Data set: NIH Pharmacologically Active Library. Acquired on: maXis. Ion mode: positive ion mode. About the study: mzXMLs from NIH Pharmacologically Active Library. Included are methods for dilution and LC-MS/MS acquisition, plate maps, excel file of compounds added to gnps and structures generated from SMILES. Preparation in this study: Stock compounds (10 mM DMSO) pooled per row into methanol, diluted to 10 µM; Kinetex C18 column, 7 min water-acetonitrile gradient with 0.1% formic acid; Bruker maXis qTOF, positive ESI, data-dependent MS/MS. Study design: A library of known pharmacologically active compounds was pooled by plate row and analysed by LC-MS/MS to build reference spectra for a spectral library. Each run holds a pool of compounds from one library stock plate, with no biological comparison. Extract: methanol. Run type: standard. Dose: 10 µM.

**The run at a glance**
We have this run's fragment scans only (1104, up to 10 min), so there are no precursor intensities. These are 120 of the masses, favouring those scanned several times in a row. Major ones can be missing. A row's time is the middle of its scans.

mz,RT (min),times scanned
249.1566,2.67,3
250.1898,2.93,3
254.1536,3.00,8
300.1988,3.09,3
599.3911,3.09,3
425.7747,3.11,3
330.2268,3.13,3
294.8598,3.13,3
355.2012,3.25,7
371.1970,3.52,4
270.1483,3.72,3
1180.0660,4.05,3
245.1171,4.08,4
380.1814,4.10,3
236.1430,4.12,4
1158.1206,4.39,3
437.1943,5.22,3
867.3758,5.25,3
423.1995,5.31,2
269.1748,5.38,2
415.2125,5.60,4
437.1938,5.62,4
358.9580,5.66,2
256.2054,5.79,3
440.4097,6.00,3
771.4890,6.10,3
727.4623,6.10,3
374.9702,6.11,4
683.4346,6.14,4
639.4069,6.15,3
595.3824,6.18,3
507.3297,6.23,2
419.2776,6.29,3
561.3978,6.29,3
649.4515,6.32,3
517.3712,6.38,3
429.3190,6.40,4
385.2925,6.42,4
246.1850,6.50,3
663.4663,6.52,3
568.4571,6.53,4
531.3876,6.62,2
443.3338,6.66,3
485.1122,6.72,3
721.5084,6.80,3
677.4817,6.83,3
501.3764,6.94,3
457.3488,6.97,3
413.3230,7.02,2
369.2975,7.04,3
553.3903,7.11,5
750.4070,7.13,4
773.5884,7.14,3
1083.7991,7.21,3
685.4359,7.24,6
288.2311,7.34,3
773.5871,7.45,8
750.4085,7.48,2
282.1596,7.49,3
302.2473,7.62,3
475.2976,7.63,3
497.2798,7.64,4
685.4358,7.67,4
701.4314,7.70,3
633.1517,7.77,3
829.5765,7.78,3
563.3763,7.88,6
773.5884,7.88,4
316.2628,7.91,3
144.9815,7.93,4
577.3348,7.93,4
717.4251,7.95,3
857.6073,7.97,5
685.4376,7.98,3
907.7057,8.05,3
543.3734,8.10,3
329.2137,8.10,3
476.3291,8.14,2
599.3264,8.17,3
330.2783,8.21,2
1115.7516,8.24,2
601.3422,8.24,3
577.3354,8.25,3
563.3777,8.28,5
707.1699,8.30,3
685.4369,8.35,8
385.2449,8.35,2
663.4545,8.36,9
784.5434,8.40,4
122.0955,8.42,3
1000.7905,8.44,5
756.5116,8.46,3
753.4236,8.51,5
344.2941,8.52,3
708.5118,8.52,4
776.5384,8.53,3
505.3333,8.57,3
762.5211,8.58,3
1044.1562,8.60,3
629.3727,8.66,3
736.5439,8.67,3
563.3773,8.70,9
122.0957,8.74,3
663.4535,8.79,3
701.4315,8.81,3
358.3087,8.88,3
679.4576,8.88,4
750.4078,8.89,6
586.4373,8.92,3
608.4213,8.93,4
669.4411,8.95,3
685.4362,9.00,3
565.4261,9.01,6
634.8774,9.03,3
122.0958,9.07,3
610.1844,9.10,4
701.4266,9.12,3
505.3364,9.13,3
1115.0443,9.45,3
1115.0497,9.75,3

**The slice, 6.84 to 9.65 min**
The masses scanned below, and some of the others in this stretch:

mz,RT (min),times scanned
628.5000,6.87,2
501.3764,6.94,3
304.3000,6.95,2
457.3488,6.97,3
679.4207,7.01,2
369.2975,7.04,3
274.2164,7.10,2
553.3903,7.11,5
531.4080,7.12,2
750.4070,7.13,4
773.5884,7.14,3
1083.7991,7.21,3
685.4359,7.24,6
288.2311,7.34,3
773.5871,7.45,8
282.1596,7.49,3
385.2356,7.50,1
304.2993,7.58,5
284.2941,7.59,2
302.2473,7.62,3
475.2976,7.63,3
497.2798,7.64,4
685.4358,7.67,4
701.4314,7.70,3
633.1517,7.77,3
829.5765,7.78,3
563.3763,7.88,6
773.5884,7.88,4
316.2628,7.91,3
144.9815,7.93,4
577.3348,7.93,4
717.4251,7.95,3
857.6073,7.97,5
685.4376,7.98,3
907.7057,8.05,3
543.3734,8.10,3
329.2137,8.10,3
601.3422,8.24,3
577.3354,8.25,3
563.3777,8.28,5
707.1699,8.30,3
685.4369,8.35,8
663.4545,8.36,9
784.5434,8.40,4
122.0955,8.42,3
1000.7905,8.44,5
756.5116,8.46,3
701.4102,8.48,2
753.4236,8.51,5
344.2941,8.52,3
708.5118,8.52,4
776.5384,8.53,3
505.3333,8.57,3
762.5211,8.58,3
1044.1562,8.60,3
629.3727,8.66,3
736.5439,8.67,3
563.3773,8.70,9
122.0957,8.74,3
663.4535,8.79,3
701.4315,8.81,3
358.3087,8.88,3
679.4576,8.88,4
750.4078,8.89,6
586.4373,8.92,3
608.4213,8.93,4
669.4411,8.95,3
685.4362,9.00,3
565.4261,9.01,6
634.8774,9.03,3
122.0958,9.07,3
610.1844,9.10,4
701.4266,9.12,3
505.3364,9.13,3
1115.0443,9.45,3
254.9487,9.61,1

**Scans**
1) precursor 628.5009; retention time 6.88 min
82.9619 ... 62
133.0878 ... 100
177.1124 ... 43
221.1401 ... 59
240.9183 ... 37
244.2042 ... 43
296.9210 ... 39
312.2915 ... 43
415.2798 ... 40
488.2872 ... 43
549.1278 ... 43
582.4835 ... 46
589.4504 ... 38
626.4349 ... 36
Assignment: Best ion formula, uncertain: C32H70NO10+.

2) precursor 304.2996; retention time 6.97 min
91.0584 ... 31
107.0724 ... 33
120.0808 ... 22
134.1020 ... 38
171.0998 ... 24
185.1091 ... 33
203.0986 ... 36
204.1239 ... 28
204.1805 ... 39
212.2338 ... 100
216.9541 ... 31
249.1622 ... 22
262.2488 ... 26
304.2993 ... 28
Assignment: Best ion formula, uncertain: C21H38N+. Some main peaks are unassigned, so the spectrum may be mixed.

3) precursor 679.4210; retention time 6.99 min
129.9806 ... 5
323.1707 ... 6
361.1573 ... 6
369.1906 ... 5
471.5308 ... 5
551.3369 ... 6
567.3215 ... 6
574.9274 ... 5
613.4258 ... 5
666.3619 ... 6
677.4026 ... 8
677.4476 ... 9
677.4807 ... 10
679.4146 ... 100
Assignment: Best ion formula, uncertain: C39H60NaO8+. Another ion of the same compound would help confirm this.

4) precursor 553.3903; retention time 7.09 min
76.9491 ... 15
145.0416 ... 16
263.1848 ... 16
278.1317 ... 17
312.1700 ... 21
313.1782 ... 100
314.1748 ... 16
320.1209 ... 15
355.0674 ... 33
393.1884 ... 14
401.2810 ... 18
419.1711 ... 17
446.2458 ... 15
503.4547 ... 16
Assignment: Best ion formula, uncertain: C33H54NaO5+. A better scan would help confirm this. Some main peaks are unassigned, so the spectrum may be mixed.

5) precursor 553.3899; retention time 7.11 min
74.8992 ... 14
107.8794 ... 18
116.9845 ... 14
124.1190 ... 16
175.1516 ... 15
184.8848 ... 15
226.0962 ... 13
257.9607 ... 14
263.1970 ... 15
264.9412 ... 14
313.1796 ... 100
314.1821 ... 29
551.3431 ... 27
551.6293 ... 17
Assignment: Best ion formula, uncertain: C33H54NaO5+. A better scan would help confirm this. Some main peaks are unassigned, so the spectrum may be mixed.

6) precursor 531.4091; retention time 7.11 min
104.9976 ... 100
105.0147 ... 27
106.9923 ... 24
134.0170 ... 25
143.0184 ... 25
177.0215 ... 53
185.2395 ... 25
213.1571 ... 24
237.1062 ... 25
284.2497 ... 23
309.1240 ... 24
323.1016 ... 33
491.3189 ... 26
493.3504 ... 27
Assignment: Best ion formula, uncertain: C30H59O5S+. A better scan would help confirm this. Some main peaks are unassigned, so the spectrum may be mixed.

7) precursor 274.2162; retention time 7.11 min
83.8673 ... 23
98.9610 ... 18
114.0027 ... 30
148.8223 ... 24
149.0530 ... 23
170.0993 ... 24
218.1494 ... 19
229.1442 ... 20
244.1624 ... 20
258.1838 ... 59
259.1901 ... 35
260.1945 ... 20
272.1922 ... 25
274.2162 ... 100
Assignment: Ion formula C18H28NO+; adduct and structure open. A better scan would help confirm this. Some main peaks are unassigned, so the spectrum may be mixed.

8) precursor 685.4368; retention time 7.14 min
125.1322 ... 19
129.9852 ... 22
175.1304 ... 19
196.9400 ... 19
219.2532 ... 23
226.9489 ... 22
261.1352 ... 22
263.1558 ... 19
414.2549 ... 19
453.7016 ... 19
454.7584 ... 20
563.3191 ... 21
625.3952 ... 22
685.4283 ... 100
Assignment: Best ion formula, uncertain: C42H63NaO4P+. Another ion of the same compound would help confirm this.

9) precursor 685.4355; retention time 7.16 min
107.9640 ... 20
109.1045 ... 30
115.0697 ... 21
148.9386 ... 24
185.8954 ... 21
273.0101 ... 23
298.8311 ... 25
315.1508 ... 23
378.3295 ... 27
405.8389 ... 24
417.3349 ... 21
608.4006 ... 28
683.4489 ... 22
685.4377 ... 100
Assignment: Ion formula C42H63NaO4P+; adduct and structure open. Another ion of the same compound would help confirm this.

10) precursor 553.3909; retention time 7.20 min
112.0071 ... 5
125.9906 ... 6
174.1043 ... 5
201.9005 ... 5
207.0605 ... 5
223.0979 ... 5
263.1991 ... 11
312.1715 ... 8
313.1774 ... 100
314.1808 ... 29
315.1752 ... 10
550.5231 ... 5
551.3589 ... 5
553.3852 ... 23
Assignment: [M+Na]+ of C33H54O5; a weak lead is vitamin e succinate, Cc1c(C)c2c(c(C)c1OC(=O)CCC(=O)O)CCC(C)(CCCC(C)CCCC(C)CCCC(C)C)O2 or something close to it. A better scan would help confirm this.
Annotated peaks: 207.0605 = C9H12NaO4+; 223.0979 = C12H15O4+; 553.3852 = C33H54NaO5+ precursor

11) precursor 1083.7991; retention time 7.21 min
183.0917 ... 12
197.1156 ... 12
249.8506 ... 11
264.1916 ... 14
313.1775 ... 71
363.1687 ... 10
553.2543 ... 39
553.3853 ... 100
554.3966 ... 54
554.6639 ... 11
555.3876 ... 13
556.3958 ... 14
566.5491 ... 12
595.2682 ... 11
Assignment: Best ion formula, uncertain: C60H116NaO10S2+. Another ion of the same compound would help confirm this. Some main peaks are unassigned, so the spectrum may be mixed.

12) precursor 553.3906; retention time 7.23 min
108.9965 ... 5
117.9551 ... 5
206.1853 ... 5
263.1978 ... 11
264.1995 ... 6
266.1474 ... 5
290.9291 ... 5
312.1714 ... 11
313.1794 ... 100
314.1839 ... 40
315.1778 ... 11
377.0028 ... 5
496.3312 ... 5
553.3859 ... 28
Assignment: [M+Na]+ of C33H54O5; a weak lead is vitamin e succinate, Cc1c(C)c2c(c(C)c1OC(=O)CCC(=O)O)CCC(C)(CCCC(C)CCCC(C)CCCC(C)C)O2 or something close to it. A better scan would help confirm this.

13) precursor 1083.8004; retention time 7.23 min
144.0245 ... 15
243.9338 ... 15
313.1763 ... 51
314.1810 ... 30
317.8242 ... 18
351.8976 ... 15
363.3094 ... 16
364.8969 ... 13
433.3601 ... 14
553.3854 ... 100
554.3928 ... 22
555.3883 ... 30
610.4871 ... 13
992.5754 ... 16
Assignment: Best ion formula, uncertain: C60H116NaO10S2+. Another ion of the same compound would help confirm this. Some main peaks are unassigned, so the spectrum may be mixed.

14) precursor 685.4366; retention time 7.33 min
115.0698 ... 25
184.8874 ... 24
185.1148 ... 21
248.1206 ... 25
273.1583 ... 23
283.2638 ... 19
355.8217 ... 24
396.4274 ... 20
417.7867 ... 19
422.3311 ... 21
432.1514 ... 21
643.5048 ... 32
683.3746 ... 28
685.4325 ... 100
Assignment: Best ion formula, uncertain: C42H63NaO4P+. Another ion of the same compound would help confirm this.

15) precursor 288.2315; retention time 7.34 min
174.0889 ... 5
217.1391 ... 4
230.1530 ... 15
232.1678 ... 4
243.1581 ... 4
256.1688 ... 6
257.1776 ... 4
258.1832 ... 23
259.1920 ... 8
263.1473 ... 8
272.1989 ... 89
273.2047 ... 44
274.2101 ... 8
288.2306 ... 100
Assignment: Best ion formula, uncertain: C19H30NO+.
Annotated peaks: 174.0889 = C11H12NO+ (C8H18 lost); 230.1530 = C15H20NO+ (C4H10 lost); 232.1678 = C15H22NO+ (C4H8 lost); 258.1832 = C17H24NO+ (C2H6 lost); 272.1989 = C18H26NO+ (CH4 lost); 288.2306 = C19H30NO+ precursor

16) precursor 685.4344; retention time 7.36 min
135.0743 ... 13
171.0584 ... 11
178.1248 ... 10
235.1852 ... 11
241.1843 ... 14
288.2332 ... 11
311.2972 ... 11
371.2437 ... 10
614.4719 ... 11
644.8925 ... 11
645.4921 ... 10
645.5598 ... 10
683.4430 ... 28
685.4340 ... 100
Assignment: Best ion formula, uncertain: C42H63NaO4P+. Another ion of the same compound would help confirm this.

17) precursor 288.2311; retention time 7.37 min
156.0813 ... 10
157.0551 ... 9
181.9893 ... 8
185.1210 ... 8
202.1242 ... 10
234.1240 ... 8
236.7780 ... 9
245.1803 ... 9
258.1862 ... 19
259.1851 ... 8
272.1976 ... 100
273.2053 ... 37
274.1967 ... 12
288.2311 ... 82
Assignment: Best ion formula, uncertain: C19H30NO+. A better scan would help confirm this.
Annotated peaks: 156.0813 = C11H10N+; 202.1242 = C13H16NO+ (C6H14 lost); 258.1862 = C17H24NO+ (C2H6 lost); 272.1976 = C18H26NO+ (CH4 lost); 288.2311 = C19H30NO+ precursor

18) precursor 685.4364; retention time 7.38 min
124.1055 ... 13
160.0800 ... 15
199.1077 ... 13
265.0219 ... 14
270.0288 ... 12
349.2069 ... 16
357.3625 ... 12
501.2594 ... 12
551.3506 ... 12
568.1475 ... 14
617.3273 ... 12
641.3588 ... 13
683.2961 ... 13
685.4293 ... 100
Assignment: Ion formula C42H63NaO4P+; adduct and structure open. Another ion of the same compound would help confirm this.

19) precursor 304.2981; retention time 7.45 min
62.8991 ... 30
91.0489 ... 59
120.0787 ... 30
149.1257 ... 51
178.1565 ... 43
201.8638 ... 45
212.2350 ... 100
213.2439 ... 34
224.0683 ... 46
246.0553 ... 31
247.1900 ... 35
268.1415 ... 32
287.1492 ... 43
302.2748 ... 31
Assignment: Best ion formula, uncertain: C21H38N+. A better scan would help confirm this. Some main peaks are unassigned, so the spectrum may be mixed.

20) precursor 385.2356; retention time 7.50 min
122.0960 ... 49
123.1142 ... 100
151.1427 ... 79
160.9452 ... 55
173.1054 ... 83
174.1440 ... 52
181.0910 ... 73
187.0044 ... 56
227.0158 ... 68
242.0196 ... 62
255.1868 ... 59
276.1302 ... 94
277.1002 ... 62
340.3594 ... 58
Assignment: Best ion formula, uncertain: C22H34NaO4+. Another ion of the same compound would help confirm this. Some main peaks are unassigned, so the spectrum may be mixed.

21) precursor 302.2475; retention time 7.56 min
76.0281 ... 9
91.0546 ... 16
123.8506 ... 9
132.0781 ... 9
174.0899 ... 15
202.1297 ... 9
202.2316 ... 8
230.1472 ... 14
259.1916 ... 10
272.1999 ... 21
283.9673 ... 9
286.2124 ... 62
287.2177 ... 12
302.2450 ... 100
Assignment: Best ion formula, uncertain: C20H32NO+. A better scan would help confirm this.

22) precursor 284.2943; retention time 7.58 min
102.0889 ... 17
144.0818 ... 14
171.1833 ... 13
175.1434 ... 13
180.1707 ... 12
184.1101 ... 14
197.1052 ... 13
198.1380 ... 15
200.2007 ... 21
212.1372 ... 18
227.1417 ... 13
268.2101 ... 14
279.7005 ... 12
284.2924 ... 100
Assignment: Best ion formula, uncertain: C18H38NO+. Some main peaks are unassigned, so the spectrum may be mixed.

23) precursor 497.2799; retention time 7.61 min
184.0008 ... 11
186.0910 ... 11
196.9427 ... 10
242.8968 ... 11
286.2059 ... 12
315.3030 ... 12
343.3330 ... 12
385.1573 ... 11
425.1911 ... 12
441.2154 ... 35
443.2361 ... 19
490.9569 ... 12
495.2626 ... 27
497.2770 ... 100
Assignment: Ion formula C28H43NaO4P+; adduct and structure open. Another ion of the same compound would help confirm this.

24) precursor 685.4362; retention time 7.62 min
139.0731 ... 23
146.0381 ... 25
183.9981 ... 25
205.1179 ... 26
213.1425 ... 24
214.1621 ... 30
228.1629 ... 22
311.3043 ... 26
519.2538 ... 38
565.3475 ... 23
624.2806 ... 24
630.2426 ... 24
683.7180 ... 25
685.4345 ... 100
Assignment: Ion formula C42H63NaO4P+; adduct and structure open. Another ion of the same compound would help confirm this.

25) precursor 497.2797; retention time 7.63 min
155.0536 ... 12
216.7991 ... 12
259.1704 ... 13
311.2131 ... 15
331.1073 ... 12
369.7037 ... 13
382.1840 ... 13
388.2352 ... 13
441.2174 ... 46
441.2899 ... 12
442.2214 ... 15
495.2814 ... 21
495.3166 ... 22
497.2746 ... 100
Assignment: Ion formula C28H43NaO4P+; adduct and structure open. Another ion of the same compound would help confirm this.

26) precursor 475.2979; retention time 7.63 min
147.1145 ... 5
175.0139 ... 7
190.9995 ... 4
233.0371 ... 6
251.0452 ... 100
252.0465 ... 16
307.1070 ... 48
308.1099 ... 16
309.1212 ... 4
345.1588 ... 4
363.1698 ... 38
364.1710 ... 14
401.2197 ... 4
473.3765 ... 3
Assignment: C28H44O4P+; most likely C28H43O4P as [M+H]+. No structure assigned. Likely class: Organic phosphoric acids and derivatives.
Annotated peaks: 147.1145 = C11H15+; 175.0139 = C6H8O4P+; 251.0452 = C12H12O4P+; 307.1070 = C16H20O4P+ (C12H24 lost); 345.1588 = C20H26O3P+ (C8H18O lost); 363.1698 = C20H28O4P+ (C8H16 lost)

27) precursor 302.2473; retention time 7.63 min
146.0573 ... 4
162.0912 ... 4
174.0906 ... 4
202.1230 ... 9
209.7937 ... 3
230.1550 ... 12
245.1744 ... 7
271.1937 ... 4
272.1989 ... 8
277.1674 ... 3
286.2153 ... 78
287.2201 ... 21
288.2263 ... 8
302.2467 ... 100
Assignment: Best ion formula, uncertain: C20H32NO+.
Annotated peaks: 162.0912 = C10H12NO+ (C10H20 lost); 174.0906 = C11H12NO+ (C9H20 lost); 202.1230 = C13H16NO+ (C7H16 lost); 230.1550 = C15H20NO+ (C5H12 lost); 272.1989 = C18H26NO+ (C2H6 lost); 286.2153 = C19H28NO+ (CH4 lost); 302.2467 = C20H32NO+ precursor

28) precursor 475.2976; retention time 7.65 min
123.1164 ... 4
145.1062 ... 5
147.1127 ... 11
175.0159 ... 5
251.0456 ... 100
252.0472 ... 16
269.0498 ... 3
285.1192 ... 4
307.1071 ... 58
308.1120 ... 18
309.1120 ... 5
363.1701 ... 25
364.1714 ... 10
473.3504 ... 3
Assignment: Tentatively bis(2,4-ditert-butylphenyl) hydrogen phosphate, CC(C)(C)c1ccc(OP(=O)(O)Oc2ccc(C(C)(C)C)cc2C(C)(C)C)c(C(C)(C)C)c1 (C28H43O4P, [M+H]+). Likely class: Organic phosphoric acids and derivatives.
Structure candidates for C28H43O4P [M+H]+, most likely first: bis(2,4-ditert-butylphenyl) hydrogen phosphate, CC(C)(C)c1ccc(OP(=O)(O)Oc2ccc(C(C)(C)C)cc2C(C)(C)C)c(C(C)(C)C)c1 67%; none of these 33%
Annotated peaks: 307.1071 = C16H20O4P+ (C12H24 lost); 363.1701 = C20H28O4P+ (C8H16 lost)

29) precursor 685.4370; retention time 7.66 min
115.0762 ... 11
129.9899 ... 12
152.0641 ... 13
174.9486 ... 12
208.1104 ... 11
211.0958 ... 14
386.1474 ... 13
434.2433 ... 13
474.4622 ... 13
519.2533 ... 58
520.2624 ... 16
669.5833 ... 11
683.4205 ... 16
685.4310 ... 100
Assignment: Best ion formula, uncertain: C42H63NaO4P+. Another ion of the same compound would help confirm this.

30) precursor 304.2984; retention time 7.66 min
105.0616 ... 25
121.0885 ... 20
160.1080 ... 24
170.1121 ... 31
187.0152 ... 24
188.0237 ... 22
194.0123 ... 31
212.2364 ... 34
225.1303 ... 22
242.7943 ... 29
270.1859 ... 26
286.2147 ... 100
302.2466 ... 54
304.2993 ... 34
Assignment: Best ion formula, uncertain: C21H38N+. A better scan would help confirm this. Some main peaks are unassigned, so the spectrum may be mixed.

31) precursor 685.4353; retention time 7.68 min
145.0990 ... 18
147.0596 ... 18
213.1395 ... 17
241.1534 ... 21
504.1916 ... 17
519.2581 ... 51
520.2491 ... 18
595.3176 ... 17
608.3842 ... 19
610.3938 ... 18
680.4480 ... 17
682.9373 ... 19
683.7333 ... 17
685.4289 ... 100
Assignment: Ion formula C42H63NaO4P+; adduct and structure open. Another ion of the same compound would help confirm this.

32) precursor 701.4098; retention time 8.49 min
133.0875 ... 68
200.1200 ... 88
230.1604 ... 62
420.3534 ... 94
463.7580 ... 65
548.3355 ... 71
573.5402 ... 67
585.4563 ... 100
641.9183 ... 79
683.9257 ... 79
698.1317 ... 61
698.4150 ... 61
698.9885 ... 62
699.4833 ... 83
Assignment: Ion formula C42H63KO4P+; adduct and structure open. Another ion of the same compound would help confirm this.

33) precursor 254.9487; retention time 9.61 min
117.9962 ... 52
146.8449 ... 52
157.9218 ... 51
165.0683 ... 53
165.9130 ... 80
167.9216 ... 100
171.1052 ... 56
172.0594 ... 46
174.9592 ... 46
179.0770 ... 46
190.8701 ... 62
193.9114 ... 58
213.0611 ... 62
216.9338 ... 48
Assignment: Best ion formula, uncertain: C7H6Cl3N2O2+. Some main peaks are unassigned, so the spectrum may be mixed.

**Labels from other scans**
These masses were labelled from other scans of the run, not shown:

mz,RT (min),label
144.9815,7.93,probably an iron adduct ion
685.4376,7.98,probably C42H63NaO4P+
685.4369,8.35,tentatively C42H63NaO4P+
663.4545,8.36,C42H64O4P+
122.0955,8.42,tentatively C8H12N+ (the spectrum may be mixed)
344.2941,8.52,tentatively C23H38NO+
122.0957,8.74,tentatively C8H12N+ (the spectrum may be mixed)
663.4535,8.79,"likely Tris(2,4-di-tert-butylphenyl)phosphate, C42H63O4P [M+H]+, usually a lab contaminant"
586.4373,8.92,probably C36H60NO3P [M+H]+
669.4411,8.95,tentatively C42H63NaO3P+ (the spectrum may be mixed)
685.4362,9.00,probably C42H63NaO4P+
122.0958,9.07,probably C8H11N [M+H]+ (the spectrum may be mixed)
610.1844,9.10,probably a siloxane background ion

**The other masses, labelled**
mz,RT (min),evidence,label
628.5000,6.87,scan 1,tentatively C32H70NO10+
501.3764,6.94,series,"likely an ethoxylated polymer, in a series with steps of C2H4O"
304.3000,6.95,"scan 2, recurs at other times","tentatively C21H38N+ (the spectrum may be mixed) (perhaps background, or a peak's tail)"
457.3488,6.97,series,"likely an ethoxylated polymer, in a series with steps of C2H4O"
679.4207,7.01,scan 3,tentatively C39H60NaO8+
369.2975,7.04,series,"likely an ethoxylated polymer, in a series with steps of C2H4O"
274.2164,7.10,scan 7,probably C18H28NO+ (the spectrum may be mixed)
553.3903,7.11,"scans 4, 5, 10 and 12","tentatively vitamin e succinate or an isomer, C33H54O5 [M+Na]+"
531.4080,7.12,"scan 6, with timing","tentatively C30H59O5S+ (the spectrum may be mixed), though it may just be [M+H]+ of the molecule that gives 553.3903 (tentatively vitamin e succinate or an isomer)"
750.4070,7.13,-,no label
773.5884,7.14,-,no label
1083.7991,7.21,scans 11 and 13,tentatively C60H116NaO10S2+ (the spectrum may be mixed)
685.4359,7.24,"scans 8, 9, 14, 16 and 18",tentatively C42H63NaO4P+
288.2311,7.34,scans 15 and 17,tentatively C19H30NO+
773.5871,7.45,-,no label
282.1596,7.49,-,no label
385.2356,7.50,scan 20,tentatively C22H34NaO4+ (the spectrum may be mixed)
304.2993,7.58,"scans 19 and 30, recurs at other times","tentatively C21H38N+ (the spectrum may be mixed) (perhaps background, or a peak's tail)"
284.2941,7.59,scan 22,tentatively C18H38NO+ (the spectrum may be mixed)
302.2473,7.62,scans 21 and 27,tentatively C20H32NO+
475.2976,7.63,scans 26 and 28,"tentatively bis(2,4-ditert-butylphenyl) hydrogen phosphate, C28H43O4P [M+H]+, usually a lab contaminant"
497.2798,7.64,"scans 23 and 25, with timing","probably [M+Na]+ of the molecule that gives 475.2976 (C28H43O4P), usually a lab contaminant"
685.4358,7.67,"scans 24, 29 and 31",probably C42H63NaO4P+
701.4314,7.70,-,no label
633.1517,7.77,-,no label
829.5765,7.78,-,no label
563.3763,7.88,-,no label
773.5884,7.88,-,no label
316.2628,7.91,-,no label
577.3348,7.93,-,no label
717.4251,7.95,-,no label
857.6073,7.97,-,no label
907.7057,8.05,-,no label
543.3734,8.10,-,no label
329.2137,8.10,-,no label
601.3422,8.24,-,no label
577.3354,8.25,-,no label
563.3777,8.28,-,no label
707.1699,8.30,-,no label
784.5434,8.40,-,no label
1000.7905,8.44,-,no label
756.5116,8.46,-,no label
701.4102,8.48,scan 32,probably C42H63KO4P+
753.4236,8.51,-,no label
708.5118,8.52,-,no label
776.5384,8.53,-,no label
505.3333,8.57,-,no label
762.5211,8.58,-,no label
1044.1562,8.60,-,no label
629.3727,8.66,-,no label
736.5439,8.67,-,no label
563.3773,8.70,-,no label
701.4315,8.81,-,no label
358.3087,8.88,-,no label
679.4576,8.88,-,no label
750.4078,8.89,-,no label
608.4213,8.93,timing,probably [M+Na]+ of the molecule that gives 586.4373 (C36H60NO3P)
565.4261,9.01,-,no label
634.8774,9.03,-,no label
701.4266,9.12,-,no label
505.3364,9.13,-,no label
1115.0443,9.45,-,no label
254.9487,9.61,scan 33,tentatively C7H6Cl3N2O2+ (the spectrum may be mixed)

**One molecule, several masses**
- At 7.63 min, 2 masses probably come from one molecule, tentatively bis(2,4-ditert-butylphenyl) hydrogen phosphate (C28H43O4P), usually a lab contaminant: 475.2976 [M+H]+ and 497.2798 [M+Na]+.
- At 8.92 min, 2 masses probably come from one molecule, C36H60NO3P: 586.4373 [M+H]+ and 608.4213 [M+Na]+.